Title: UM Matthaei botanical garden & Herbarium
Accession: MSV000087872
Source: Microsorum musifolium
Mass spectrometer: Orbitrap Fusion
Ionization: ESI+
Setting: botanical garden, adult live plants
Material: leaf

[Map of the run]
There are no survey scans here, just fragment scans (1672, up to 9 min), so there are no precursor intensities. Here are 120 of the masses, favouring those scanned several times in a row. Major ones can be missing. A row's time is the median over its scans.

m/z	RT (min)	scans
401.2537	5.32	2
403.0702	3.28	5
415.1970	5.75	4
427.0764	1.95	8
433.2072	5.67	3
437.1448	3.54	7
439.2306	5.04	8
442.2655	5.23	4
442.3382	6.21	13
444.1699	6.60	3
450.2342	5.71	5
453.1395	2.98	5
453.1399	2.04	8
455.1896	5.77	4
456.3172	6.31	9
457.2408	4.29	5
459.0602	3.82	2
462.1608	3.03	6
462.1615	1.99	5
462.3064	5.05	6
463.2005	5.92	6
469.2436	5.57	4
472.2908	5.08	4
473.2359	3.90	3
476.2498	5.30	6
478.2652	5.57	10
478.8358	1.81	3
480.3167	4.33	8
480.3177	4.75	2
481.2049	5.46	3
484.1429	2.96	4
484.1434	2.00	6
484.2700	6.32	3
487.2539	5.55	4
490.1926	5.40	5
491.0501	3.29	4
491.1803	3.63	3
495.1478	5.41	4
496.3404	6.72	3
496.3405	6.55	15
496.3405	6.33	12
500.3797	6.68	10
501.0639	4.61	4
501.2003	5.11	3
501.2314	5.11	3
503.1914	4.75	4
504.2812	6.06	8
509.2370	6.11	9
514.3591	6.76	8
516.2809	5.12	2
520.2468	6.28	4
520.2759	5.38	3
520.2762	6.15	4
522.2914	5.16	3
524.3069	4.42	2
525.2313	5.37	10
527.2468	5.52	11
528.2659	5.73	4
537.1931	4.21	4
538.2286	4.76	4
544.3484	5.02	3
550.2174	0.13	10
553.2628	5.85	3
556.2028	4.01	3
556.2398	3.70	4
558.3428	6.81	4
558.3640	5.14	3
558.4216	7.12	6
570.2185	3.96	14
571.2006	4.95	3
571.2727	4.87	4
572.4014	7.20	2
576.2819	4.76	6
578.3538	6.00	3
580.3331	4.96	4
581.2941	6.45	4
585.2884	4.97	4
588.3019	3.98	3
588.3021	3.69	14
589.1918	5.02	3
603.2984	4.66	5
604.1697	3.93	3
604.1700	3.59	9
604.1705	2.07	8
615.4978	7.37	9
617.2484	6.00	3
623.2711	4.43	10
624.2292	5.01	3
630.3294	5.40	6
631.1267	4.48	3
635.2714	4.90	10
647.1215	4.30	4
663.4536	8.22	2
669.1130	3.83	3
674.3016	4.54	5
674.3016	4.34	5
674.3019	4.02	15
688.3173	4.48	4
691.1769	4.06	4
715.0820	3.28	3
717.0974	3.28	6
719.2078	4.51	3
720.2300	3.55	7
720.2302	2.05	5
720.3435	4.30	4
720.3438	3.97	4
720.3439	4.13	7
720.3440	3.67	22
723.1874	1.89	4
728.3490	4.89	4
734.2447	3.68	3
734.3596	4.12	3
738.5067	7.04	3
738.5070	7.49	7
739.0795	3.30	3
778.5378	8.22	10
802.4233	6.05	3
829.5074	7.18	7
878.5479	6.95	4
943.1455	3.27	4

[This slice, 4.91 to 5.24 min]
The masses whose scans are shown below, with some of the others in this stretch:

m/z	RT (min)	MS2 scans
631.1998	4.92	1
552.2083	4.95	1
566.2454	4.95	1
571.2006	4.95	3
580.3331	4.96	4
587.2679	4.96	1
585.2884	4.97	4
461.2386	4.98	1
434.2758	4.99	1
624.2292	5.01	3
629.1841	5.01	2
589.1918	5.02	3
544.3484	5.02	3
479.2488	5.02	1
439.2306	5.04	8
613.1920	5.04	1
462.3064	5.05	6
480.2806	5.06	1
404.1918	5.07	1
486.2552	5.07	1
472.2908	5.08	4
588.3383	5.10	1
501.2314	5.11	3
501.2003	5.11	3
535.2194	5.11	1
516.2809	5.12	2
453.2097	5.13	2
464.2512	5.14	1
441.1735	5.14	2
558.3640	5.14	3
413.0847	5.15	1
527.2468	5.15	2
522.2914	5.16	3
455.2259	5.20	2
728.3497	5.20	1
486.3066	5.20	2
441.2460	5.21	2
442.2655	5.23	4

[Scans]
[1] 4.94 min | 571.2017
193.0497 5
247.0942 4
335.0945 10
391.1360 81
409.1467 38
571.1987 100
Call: Likely formula C24H36O14 ([M+Na]+, ion C24H36NaO14+). (p = 0.98).
Annotated peaks:
193.0497 C10H9O4+
247.0942 C12H16NaO4+
335.0945 C11H20NaO10+
391.1360 C18H24NaO8+ (C6H12O6 lost)
409.1467 C18H26NaO9+ (C6H10O5 lost)
571.1987 C24H36NaO14+ (precursor)

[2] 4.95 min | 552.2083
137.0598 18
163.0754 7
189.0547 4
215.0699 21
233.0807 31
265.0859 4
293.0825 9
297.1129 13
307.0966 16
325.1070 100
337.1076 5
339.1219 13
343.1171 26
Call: Likely formula C26H30O12 ([M+NH4]+, ion C26H34NO12+). (p = 0.94).
Annotated peaks:
137.0598 C8H9O2+
163.0754 C10H11O2+
189.0547 C11H9O3+
215.0699 C13H11O3+
233.0807 C13H13O4+
265.0859 C17H13O3+
297.1129 C18H17O4+
325.1070 C19H17O5+
339.1219 C20H19O5+
343.1171 C19H19O6+
Structure candidates for C26H30O12 [M+NH4]+, most likely first:
COc1cc(C2Oc3c(OC)cc(C=CC(=O)OC4OC(CO)C(O)C(O)C4O)cc3C2CO)ccc1O (in silico): 0.06
Aegineoside, COc1cc(C2Oc3c(OC)cc(C=CC(=O)O)cc3C2CO)ccc1OC1OC(CO)C(O)C(O)C1O: 0.04
other: 0.90

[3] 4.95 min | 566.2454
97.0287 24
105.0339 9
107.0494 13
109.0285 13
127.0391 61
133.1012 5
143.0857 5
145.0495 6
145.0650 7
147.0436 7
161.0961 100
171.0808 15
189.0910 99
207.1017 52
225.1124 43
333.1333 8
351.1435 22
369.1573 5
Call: Comes out with scan 1, and the two masses fit one molecule, C24H36O14, as [M+Na]+ there and [M+NH4]+ here. So this ion is probably C24H40NO14+.
Annotated peaks:
97.0287 C5H5O2+
105.0339 C7H5O+
107.0494 C7H7O+
109.0285 C6H5O2+
127.0391 C6H7O3+
133.1012 C10H13+
143.0857 C11H11+
145.0495 C6H9O4+
145.0650 C10H9O+
147.0436 C9H7O2+
161.0961 C11H13O+
171.0808 C12H11O+
189.0910 C12H13O2+
207.1017 C12H15O3+
225.1124 C12H17O4+

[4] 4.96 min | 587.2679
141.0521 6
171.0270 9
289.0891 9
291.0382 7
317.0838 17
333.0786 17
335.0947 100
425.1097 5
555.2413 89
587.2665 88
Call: Ion formula probably C26H44NaO13+. (p = 0.89).
Annotated peaks:
141.0521 C5H10NaO3+
171.0270 C5H8NaO5+
289.0891 C10H18NaO8+
317.0838 C11H18NaO9+
333.0786 C11H18NaO10+
335.0947 C11H20NaO10+
555.2413 C25H40NaO12+ (CH4O lost)
587.2665 C26H44NaO13+ (precursor)

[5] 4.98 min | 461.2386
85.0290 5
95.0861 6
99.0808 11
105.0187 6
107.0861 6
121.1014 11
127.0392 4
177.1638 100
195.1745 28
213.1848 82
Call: Ion formula C22H37O10+; adduct and structure open. (p = 1.00).
Annotated peaks:
85.0290 C4H5O2+
95.0861 C7H11+
99.0808 C6H11O+
105.0187 C3H5O4+
107.0861 C8H11+
121.1014 C9H13+
127.0392 C6H7O3+
177.1638 C13H21+
195.1745 C13H23O+
213.1848 C13H25O2+

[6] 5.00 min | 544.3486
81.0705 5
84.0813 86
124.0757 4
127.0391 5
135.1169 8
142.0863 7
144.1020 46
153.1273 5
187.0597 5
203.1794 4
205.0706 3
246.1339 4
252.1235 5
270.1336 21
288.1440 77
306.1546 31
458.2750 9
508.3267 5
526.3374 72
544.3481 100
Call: Likely formula C28H49NO9 ([M+H]+, ion C28H50NO9+). (p = 0.82).
Annotated peaks:
81.0705 C6H9+
84.0813 C5H10N+
124.0757 C7H10NO+
127.0391 C6H7O3+
135.1169 C10H15+
142.0863 C7H12NO2+
144.1020 C7H14NO2+
153.1273 C10H17O+
187.0597 C8H11O5+
203.1794 C15H23+
205.0706 C8H13O6+
246.1339 C11H20NO5+
252.1235 C13H18NO4+
270.1336 C13H20NO5+
288.1440 C13H22NO6+
306.1546 C13H24NO7+
458.2750 C23H40NO8+ (C5H10O lost)
508.3267 C28H46NO7+ (2 H2O lost)
526.3374 C28H48NO8+ (H2O lost)
544.3481 C28H50NO9+ (precursor)

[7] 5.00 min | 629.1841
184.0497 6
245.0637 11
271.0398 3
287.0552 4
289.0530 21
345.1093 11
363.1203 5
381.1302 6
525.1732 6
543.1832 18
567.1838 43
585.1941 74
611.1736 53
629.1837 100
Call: Likely formula C29H34O14 ([M+Na]+, ion C29H34NaO14+). (p = 0.96).
Annotated peaks:
245.0637 C8H14NaO7+
287.0552 C15H11O6+
289.0530 C9H14NaO9+
345.1093 C20H18NaO4+
363.1203 C20H20NaO5+
381.1302 C20H22NaO6+
525.1732 C26H30NaO10+ (C3H4O4 lost)
543.1832 C26H32NaO11+ (C3H2O3 lost)
567.1838 C28H32NaO11+ (CH2O3 lost)
585.1941 C28H34NaO12+ (CO2 lost)
611.1736 C29H32NaO13+ (H2O lost)
629.1837 C29H34NaO14+ (precursor)

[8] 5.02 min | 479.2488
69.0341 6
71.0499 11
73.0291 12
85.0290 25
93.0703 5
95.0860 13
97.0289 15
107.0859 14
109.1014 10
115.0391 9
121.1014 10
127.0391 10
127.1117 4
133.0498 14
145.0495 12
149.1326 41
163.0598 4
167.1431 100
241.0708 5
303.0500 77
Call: Likely formula C22H38O11 ([M+H]+, ion C22H39O11+). (p = 0.82).
Annotated peaks:
69.0341 C4H5O+
71.0499 C4H7O+
73.0291 C3H5O2+
85.0290 C4H5O2+
93.0703 C7H9+
95.0860 C7H11+
97.0289 C5H5O2+
107.0859 C8H11+
109.1014 C8H13+
115.0391 C5H7O3+
121.1014 C9H13+
127.0391 C6H7O3+
127.1117 C8H15O+
133.0498 C5H9O4+
145.0495 C6H9O4+
149.1326 C11H17+
163.0598 C6H11O5+
167.1431 C11H19O+
241.0708 C11H13O6+

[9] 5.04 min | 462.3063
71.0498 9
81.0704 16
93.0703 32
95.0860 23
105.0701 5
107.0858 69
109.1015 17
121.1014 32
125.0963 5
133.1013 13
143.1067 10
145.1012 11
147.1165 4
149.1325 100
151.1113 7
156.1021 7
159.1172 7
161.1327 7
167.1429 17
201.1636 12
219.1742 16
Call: Likely formula C23H40O8 ([M+NH4]+, ion C23H44NO8+). (p = 0.93).
Annotated peaks:
71.0498 C4H7O+
81.0704 C6H9+
93.0703 C7H9+
95.0860 C7H11+
105.0701 C8H9+
107.0858 C8H11+
109.1015 C8H13+
121.1014 C9H13+
125.0963 C8H13O+
133.1013 C10H13+
143.1067 C8H15O2+
145.1012 C11H13+
147.1165 C11H15+
149.1325 C11H17+
151.1113 C10H15O+
156.1021 C8H14NO2+
159.1172 C12H15+
161.1327 C12H17+
167.1429 C11H19O+
201.1636 C15H21+
219.1742 C15H23O+

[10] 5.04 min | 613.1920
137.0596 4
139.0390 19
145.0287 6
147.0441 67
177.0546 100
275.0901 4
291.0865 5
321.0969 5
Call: Ion formula probably C31H33O13+. (p = 0.67).
Annotated peaks:
137.0596 C8H9O2+
139.0390 C7H7O3+
145.0287 C9H5O2+
147.0441 C9H7O2+
177.0546 C10H9O3+
291.0865 C15H15O6+
321.0969 C16H17O7+
Structure candidates for C31H32O13 [M+H]+, most likely first:
COc1cc(C=CC(=O)OCC2OC(Oc3cc(O)cc(O)c3C(=O)CCc3ccc(O)cc3)C(O)C(O)C2O)ccc1O: 0.11
COc1cc(C=CC(=O)OCC2OC(Oc3cc(O)c(C(=O)CCc4ccc(O)cc4)c(O)c3)C(O)C(O)C2O)ccc1O: 0.05
other: 0.84

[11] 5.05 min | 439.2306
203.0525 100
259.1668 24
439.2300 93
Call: Likely formula C21H36O8 ([M+Na]+, ion C21H36NaO8+). (p = 1.00). Likely class: Prenol lipids.
Annotated peaks:
203.0525 C6H12NaO6+
259.1668 C15H24NaO2+ (C6H12O6 lost)
439.2300 C21H36NaO8+ (precursor)

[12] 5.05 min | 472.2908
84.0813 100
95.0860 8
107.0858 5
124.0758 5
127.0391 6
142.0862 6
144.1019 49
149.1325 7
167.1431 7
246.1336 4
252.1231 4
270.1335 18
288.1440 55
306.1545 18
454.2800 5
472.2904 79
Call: Ion formula C24H42NO8+; adduct and structure open. (p = 0.97).
Annotated peaks:
84.0813 C5H10N+
95.0860 C7H11+
107.0858 C8H11+
124.0758 C7H10NO+
127.0391 C6H7O3+
142.0862 C7H12NO2+
144.1019 C7H14NO2+
149.1325 C11H17+
167.1431 C11H19O+
246.1336 C11H20NO5+
252.1231 C13H18NO4+
270.1335 C13H20NO5+
288.1440 C13H22NO6+ (C11H20O2 lost)
306.1545 C13H24NO7+ (C11H18O lost)
454.2800 C24H40NO7+ (H2O lost)
472.2904 C24H42NO8+ (precursor)

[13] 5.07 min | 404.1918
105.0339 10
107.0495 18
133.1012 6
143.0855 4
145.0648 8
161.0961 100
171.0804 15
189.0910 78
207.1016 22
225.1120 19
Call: Likely formula C18H26O9 ([M+NH4]+, ion C18H30NO9+). (p = 0.99).
Annotated peaks:
105.0339 C7H5O+
107.0495 C7H7O+
133.1012 C10H13+
143.0855 C11H11+
145.0648 C10H9O+
161.0961 C11H13O+
171.0804 C12H11O+
189.0910 C12H13O2+
207.1016 C12H15O3+ (C6H15NO6 lost)
225.1120 C12H17O4+ (C6H13NO5 lost)

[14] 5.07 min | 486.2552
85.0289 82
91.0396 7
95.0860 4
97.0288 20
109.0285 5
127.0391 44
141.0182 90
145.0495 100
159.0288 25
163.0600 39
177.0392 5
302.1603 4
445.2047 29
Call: Likely formula C20H36O12 ([M+NH4]+, ion C20H40NO12+). (p = 0.98). Likely class: Fatty Acyls.
Annotated peaks:
85.0289 C4H5O2+
91.0396 C3H7O3+
95.0860 C7H11+
97.0288 C5H5O2+
109.0285 C6H5O2+
127.0391 C6H7O3+
141.0182 C6H5O4+
145.0495 C6H9O4+
159.0288 C6H7O5+
163.0600 C6H11O5+
177.0392 C6H9O6+

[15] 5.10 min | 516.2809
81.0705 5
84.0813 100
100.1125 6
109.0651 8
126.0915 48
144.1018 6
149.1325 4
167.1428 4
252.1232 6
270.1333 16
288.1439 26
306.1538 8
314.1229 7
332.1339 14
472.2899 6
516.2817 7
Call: Ion formula probably C25H42NO10+. A better scan would help confirm this. (p = 0.79).
Annotated peaks:
81.0705 C6H9+
84.0813 C5H10N+
100.1125 C6H14N+
109.0651 C7H9O+
126.0915 C7H12NO+
144.1018 C7H14NO2+
149.1325 C11H17+
167.1428 C11H19O+
252.1232 C13H18NO4+
270.1333 C13H20NO5+
288.1439 C13H22NO6+
306.1538 C13H24NO7+
314.1229 C14H20NO7+
332.1339 C14H22NO8+ (C11H20O2 lost)
472.2899 C24H42NO8+ (CO2 lost)
516.2817 C25H42NO10+ (precursor)

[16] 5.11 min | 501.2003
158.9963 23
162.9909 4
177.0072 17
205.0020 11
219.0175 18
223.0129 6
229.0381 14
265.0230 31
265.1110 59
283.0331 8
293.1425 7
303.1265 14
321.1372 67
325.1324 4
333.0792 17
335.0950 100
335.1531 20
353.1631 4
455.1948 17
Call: Losses from the precursor: CH2O2 to 455.1948, C6H12O6 to 321.1372. Formula: undetermined. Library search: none.

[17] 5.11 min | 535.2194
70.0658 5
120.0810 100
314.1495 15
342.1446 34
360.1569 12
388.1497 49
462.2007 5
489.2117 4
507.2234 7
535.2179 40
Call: Ion formula probably C28H31N4O7+. (p = 0.66).
Annotated peaks:
70.0658 C4H8N+
120.0810 C8H10N+
314.1495 C17H20N3O3+
342.1446 C18H20N3O4+ (C10H11NO3 lost)
388.1497 C19H22N3O6+ (C9H9NO lost)
462.2007 C26H28N3O5+ (C2H3NO2 lost)
489.2117 C27H29N4O5+ (CH2O2 lost)
507.2234 C27H31N4O6+ (CO lost)
535.2179 C28H31N4O7+ (precursor)

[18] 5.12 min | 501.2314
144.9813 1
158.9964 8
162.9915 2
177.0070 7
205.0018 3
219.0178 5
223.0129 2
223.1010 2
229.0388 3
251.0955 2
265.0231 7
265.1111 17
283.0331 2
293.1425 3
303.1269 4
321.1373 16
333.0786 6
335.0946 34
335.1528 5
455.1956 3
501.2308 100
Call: Ion formula probably C22H38NaO11+. A better scan would help confirm this.

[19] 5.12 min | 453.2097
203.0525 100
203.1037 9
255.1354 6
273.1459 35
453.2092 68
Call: Likely formula C21H34O9 ([M+Na]+, ion C21H34NaO9+). (p = 0.99). Likely class: Prenol lipids.
Annotated peaks:
203.0525 C6H12NaO6+
203.1037 C11H16NaO2+
255.1354 C15H20NaO2+ (C6H14O7 lost)
273.1459 C15H22NaO3+ (C6H12O6 lost)
453.2092 C21H34NaO9+ (precursor)

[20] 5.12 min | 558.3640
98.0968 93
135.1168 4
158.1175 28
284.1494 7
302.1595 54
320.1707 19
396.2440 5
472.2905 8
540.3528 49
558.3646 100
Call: Likely formula C29H51NO9 ([M+H]+, ion C29H52NO9+). (p = 0.75).
Annotated peaks:
98.0968 C6H12N+
135.1168 C10H15+
158.1175 C8H16NO2+
284.1494 C14H22NO5+
302.1595 C14H24NO6+
320.1707 C14H26NO7+
472.2905 C24H42NO8+ (C5H10O lost)
540.3528 C29H50NO8+ (H2O lost)
558.3646 C29H52NO9+ (precursor)

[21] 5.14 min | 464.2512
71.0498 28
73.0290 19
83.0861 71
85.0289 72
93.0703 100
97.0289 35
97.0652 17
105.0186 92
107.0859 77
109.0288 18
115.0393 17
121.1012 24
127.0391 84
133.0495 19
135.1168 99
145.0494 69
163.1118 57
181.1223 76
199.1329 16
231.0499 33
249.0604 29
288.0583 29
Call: [M+NH4]+ of C21H34O10; probably CC1(C)C2CC=C(COC3OC(COC4OCC(O)(CO)C4O)C(O)C(O)C3O)C1C2 or a near isomer. A better scan would help confirm this. (p = 0.73).
Annotated peaks:
71.0498 C4H7O+
73.0290 C3H5O2+
83.0861 C6H11+
85.0289 C4H5O2+
93.0703 C7H9+
97.0289 C5H5O2+
97.0652 C6H9O+
105.0186 C3H5O4+
107.0859 C8H11+
109.0288 C6H5O2+
115.0393 C5H7O3+
121.1012 C9H13+
127.0391 C6H7O3+
133.0495 C5H9O4+
135.1168 C10H15+
145.0494 C6H9O4+
163.1118 C11H15O+
181.1223 C11H17O2+
199.1329 C11H19O3+
231.0499 C9H11O7+
249.0604 C9H13O8+
Structure candidates for C21H34O10 [M+NH4]+, most likely first:
CC1(C)C2CC=C(COC3OC(COC4OC(CO)C(O)C4O)C(O)C(O)C3O)C1C2: 0.06
CC1(C)C2CC=C(COC3OC(COC4OCC(O)(CO)C4O)C(O)C(O)C3O)C1C2: 0.06
CC1(C)C2C=C(COC3OC(COC4OCC(O)(CO)C4O)C(O)C(O)C3O)CC1C2: 0.06
CC1(C)C2CC=C(COC3OC(COC4OCC(O)C(O)C4O)C(O)C(O)C3O)C1C2: 0.04
other: 0.78

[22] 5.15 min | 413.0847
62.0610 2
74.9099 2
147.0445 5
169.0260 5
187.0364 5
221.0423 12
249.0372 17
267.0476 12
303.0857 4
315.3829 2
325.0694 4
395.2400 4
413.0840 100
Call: Likely formula C19H18O9 ([M+Na]+, ion C19H18NaO9+). (p = 0.97).
Annotated peaks:
147.0445 C9H7O2+
169.0260 C9H6NaO2+
187.0364 C9H8NaO3+
221.0423 C9H10NaO5+ (C10H8O4 lost)
249.0372 C10H10NaO6+ (C9H8O3 lost)
267.0476 C10H12NaO7+ (C9H6O2 lost)
303.0857 C16H15O6+ (C3H3NaO3 lost)
325.0694 C16H14NaO6+ (C3H4O3 lost)
413.0840 C19H18NaO9+ (precursor)

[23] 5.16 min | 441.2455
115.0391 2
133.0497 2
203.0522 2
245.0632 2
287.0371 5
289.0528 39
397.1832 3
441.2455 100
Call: Ion formula probably C21H38NaO8+. A better scan would help confirm this.

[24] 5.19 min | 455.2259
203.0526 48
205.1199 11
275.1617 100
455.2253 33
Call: Likely formula C21H36O9 ([M+Na]+, ion C21H36NaO9+). (p = 0.97).
Annotated peaks:
203.0526 C6H12NaO6+
205.1199 C11H18NaO2+
275.1617 C15H24NaO3+ (C6H12O6 lost)
455.2253 C21H36NaO9+ (precursor)

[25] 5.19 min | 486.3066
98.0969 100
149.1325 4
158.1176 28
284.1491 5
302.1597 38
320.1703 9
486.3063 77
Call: Ion formula C25H44NO8+; adduct and structure open. (p = 0.93).
Annotated peaks:
98.0969 C6H12N+
149.1325 C11H17+
158.1176 C8H16NO2+
284.1491 C14H22NO5+
302.1597 C14H24NO6+ (C11H20O2 lost)
320.1703 C14H26NO7+ (C11H18O lost)
486.3063 C25H44NO8+ (precursor)

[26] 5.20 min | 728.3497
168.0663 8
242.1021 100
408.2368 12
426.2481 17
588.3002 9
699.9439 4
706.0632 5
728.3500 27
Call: Formula candidates: C35H54NO15+, score 0.64. Top candidate: [M+NH4]+ of C35H50O15. Under C35H54NO15+: peaks explained: 588.3002 C28H46NO12+, 426.2481 C22H36NO7+, 408.2368 C22H34NO6+, 242.1021 C11H16NO5+, 168.0663 C8H10NO3+. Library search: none.

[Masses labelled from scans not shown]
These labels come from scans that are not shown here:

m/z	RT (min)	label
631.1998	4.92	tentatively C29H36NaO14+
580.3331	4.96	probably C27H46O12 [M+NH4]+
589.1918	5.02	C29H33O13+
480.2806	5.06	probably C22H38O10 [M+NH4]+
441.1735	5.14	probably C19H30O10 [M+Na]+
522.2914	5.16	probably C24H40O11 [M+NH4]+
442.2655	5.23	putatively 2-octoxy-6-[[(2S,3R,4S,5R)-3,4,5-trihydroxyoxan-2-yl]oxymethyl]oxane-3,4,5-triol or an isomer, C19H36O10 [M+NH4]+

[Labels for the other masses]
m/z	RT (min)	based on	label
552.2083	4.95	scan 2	probably C26H30O12 [M+NH4]+
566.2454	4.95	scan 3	probably C24H36O14 [M+NH4]+
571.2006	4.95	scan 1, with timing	probably [M+Na]+ of the molecule that gives 566.2454 (C24H36O14)
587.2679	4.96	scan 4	tentatively C26H44NaO13+
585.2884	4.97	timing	probably [M+Na]+ of the molecule that gives 580.3331 (C27H46O12)
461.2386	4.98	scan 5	C22H37O10+
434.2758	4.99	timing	probably [M+NH4]+ of the molecule that gives 439.2306 (C21H36O8)
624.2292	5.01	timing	probably [M+NH4]+ of the molecule that gives 629.1841 (C29H34O14)
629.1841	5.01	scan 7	probably C29H34O14 [M+Na]+
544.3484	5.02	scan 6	probably C28H49NO9 [M+H]+
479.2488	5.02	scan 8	probably C22H38O11 [M+H]+
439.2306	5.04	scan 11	probably C21H36O8 [M+Na]+
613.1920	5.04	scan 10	tentatively C31H33O13+
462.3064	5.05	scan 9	probably C23H40O8 [M+NH4]+
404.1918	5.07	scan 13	probably C18H26O9 [M+NH4]+
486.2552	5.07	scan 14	probably C20H36O12 [M+NH4]+
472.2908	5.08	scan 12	C24H42NO8+
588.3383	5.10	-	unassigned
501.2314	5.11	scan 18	tentatively C22H38NaO11+
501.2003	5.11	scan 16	unassigned
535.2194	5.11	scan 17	tentatively C28H31N4O7+
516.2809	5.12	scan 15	tentatively C25H42NO10+
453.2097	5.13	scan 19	probably C21H34O9 [M+Na]+
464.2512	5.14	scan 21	likely CC1(C)C2CC=C(COC3OC(COC4OCC(O)(CO)C4O)C(O)C(O)C3O)C1C2 or an isomer, C21H34O10 [M+NH4]+
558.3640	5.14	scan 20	probably C29H51NO9 [M+H]+
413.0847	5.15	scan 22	probably C19H18O9 [M+Na]+
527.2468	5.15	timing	probably [M+Na]+ of the molecule that gives 522.2914 (C24H40O11)
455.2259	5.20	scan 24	probably C21H36O9 [M+Na]+
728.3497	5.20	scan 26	unassigned
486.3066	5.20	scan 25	C25H44NO8+
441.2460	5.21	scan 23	tentatively C21H38NaO8+

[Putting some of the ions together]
- At 4.95 min, 2 masses probably come from one molecule, C24H36O14: 566.2454 [M+NH4]+ and 571.2006 [M+Na]+.
- At 4.96 min, 2 masses probably come from one molecule, C27H46O12: 580.3331 [M+NH4]+ and 585.2884 [M+Na]+.
- At 5.01 min, 2 masses probably come from one molecule, C29H34O14: 629.1841 [M+Na]+ and 624.2292 [M+NH4]+.
- At 5.04 min, 2 masses probably come from one molecule, C21H36O8: 439.2306 [M+Na]+ and 434.2758 [M+NH4]+.
- At 5.16 min, 2 masses probably come from one molecule, C24H40O11: 522.2914 [M+NH4]+ and 527.2468 [M+Na]+.